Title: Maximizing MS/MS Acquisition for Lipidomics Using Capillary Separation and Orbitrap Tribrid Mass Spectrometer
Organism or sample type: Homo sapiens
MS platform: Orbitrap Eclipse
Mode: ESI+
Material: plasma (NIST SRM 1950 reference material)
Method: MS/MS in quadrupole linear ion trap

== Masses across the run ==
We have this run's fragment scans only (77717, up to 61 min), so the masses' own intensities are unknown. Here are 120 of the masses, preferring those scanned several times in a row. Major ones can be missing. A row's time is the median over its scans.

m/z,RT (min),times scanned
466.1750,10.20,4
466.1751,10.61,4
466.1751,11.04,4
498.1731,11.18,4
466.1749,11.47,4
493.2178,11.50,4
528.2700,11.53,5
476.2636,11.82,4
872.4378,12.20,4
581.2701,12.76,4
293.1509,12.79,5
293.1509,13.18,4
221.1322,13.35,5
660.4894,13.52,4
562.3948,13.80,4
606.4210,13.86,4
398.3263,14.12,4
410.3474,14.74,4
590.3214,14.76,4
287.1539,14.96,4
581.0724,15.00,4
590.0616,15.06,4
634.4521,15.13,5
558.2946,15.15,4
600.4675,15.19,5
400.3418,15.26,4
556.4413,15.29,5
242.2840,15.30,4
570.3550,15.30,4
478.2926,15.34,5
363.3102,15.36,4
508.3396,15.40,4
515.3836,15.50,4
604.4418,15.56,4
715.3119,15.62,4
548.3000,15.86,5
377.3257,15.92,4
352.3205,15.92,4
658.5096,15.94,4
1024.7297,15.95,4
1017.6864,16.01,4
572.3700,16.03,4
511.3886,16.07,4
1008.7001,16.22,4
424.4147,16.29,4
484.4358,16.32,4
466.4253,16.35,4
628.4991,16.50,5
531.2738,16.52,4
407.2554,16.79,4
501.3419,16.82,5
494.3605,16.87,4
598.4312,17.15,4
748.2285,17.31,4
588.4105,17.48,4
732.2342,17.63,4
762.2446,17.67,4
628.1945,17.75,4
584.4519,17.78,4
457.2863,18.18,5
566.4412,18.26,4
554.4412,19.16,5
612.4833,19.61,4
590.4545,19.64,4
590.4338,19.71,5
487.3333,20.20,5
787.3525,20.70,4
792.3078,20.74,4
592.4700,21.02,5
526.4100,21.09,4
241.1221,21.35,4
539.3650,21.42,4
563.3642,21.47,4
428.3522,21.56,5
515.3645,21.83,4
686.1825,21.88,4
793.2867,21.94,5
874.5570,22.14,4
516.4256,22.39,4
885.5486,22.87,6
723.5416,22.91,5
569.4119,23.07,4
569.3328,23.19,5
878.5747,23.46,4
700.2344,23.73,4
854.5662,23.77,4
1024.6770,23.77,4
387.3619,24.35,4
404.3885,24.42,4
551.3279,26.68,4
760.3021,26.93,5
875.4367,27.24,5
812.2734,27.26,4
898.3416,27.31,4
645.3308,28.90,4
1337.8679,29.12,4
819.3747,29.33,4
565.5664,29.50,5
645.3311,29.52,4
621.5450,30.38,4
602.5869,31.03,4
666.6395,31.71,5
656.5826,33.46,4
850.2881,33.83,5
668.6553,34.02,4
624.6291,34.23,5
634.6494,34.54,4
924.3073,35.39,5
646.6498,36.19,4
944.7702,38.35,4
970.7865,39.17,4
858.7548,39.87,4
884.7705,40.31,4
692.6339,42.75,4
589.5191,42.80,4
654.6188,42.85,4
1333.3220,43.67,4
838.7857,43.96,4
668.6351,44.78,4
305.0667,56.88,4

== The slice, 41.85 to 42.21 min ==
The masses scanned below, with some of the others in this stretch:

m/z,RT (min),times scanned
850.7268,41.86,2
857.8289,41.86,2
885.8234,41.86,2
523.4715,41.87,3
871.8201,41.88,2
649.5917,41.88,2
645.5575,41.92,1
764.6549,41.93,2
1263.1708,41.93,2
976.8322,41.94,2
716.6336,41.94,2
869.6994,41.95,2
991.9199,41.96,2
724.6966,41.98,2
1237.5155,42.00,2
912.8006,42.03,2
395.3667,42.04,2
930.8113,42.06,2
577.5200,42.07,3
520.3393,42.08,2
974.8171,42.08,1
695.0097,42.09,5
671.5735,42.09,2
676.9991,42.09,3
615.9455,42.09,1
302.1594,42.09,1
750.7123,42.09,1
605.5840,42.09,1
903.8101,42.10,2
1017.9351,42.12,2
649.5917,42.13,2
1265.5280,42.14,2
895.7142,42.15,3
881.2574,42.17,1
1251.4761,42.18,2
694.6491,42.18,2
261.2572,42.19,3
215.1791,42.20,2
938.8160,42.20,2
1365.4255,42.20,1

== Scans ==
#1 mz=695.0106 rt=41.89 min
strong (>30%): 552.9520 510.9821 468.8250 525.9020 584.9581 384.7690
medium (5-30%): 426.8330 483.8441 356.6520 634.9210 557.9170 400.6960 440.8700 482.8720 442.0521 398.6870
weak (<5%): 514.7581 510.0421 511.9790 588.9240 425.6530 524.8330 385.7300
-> Reads as inorganic or metal-containing ion.

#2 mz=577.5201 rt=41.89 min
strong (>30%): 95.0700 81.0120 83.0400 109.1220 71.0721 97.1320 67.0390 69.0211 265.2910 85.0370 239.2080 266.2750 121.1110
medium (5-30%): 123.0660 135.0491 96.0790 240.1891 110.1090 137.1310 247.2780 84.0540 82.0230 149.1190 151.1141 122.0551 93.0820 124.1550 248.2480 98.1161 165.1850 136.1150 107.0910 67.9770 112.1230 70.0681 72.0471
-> Ion formula probably C37H69O4+. This scan alone may not settle the call. Some main peaks are unassigned, so the spectrum may be mixed.

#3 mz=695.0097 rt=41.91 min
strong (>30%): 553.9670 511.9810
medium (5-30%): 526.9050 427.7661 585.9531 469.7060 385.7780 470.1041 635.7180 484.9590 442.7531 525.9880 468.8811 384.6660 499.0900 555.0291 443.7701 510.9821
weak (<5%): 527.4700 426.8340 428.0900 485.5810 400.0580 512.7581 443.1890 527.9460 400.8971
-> Reads as inorganic or metal-containing ion.

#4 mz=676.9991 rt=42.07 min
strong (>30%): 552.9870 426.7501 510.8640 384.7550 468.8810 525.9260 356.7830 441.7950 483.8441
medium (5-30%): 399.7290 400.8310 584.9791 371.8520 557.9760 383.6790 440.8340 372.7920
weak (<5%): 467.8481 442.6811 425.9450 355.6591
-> Reads as inorganic or metal-containing ion.

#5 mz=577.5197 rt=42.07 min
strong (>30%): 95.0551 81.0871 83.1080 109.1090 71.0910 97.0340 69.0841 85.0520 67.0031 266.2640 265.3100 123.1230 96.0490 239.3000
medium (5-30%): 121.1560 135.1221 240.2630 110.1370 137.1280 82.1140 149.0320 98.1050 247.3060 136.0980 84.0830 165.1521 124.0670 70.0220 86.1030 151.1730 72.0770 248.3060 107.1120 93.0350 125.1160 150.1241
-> Ion formula C37H69O4+; adduct and structure open. This scan alone may not settle the call. Some main peaks are unassigned, so the spectrum may be mixed.

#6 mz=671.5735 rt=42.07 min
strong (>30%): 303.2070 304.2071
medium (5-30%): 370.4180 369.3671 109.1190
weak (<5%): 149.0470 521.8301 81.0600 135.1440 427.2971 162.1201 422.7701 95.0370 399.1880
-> Tentatively the lipid CE 18:2 (C45H76O2, [M+Na]+). This scan alone may not settle the call.

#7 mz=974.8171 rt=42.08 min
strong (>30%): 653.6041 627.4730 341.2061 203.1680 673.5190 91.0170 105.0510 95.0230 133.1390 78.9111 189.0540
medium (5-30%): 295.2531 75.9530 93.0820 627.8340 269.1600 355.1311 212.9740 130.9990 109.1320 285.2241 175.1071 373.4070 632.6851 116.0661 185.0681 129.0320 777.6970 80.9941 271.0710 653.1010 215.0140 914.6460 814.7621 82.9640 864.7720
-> C63H108NO6+; most likely C63H104O6 as [M+NH4]+. No structure assigned. Some main peaks are unassigned, so the spectrum may be mixed.

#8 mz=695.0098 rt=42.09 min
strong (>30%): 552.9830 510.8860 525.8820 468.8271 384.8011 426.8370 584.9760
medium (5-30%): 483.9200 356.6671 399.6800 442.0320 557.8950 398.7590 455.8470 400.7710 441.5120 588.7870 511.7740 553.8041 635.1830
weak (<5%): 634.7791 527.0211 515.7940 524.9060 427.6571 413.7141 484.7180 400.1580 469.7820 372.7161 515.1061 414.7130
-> Reads as inorganic or metal-containing ion.

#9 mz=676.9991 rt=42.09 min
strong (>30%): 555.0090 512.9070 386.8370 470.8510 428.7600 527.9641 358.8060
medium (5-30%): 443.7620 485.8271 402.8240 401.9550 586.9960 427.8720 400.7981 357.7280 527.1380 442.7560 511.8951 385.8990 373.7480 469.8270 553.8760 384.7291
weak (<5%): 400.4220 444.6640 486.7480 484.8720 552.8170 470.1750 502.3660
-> Reads as inorganic or metal-containing ion.

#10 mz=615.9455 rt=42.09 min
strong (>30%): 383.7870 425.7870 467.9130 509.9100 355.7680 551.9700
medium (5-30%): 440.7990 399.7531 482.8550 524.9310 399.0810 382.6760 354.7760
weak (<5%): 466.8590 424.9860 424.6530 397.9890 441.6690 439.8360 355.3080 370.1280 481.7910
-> Reads as inorganic or metal-containing ion.

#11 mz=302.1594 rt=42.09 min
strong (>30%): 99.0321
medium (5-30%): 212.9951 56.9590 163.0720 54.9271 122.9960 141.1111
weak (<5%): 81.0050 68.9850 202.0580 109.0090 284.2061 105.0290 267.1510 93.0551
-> Ion formula probably C14H24NO6+. This scan alone may not settle the call.

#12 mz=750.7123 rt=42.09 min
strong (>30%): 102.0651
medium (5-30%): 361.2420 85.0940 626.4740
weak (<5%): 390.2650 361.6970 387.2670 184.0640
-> Ion formula probably C51H92NO2+. Some main peaks are unassigned, so the spectrum may be mixed.

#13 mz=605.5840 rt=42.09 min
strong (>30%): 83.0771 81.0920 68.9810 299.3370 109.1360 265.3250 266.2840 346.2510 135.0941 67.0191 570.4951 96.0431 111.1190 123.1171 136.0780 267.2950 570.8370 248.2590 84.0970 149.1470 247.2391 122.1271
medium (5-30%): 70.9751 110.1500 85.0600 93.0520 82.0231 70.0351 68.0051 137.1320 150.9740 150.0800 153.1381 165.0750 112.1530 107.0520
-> No confident formula. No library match.

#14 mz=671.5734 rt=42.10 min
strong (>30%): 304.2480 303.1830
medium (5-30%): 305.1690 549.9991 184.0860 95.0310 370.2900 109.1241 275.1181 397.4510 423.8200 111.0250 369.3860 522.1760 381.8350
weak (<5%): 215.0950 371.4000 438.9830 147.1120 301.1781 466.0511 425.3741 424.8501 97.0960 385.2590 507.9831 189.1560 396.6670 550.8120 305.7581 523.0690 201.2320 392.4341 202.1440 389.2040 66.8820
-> Ion formula C45H76NaO2+; adduct and structure open. This scan alone may not settle the call. Some main peaks are unassigned, so the spectrum may be mixed.

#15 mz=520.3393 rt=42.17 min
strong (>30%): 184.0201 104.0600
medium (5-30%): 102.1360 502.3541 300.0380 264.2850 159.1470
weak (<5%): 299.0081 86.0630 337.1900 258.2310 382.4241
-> Ion formula probably C26H51NO7P+. This scan alone may not settle the call. Some main peaks are unassigned, so the spectrum may be mixed.

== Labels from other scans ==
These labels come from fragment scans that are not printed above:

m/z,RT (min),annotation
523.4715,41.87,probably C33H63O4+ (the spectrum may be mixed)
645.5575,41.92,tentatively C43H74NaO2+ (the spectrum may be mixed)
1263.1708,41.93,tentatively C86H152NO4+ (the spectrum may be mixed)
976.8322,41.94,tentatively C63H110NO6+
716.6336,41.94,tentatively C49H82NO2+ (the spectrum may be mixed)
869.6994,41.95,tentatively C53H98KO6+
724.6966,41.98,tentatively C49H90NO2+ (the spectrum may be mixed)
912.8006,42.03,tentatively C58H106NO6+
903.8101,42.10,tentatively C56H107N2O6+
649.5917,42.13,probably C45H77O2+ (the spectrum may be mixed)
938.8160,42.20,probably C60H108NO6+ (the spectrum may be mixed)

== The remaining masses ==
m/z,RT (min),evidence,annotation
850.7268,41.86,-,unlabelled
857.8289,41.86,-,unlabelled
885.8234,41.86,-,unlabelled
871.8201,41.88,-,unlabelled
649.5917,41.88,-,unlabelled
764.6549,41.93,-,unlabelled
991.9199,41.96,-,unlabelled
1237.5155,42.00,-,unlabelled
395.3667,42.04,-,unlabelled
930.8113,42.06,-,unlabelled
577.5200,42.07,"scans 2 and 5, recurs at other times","tentatively C37H69O4+ (the spectrum may be mixed) (perhaps background, or a peak's tail)"
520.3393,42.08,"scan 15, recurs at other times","tentatively C26H51NO7P+ (the spectrum may be mixed) (perhaps background, or a peak's tail)"
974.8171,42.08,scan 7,probably C63H104O6 [M+NH4]+ (the spectrum may be mixed)
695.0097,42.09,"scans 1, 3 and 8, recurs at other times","probably an inorganic or metal-containing ion (perhaps background, or a peak's tail)"
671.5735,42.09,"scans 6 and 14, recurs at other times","tentatively CE 18:2, C45H76O2 [M+Na]+ (perhaps background, or a peak's tail)"
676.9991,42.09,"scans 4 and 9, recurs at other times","probably an inorganic or metal-containing ion (perhaps background, or a peak's tail)"
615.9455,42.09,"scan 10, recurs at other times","probably an inorganic or metal-containing ion (perhaps background, or a peak's tail)"
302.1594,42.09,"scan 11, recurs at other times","tentatively C14H24NO6+ (perhaps background, or a peak's tail)"
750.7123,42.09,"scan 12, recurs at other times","tentatively C51H92NO2+ (the spectrum may be mixed) (perhaps background, or a peak's tail)"
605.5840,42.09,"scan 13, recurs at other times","unlabelled (perhaps background, or a peak's tail)"
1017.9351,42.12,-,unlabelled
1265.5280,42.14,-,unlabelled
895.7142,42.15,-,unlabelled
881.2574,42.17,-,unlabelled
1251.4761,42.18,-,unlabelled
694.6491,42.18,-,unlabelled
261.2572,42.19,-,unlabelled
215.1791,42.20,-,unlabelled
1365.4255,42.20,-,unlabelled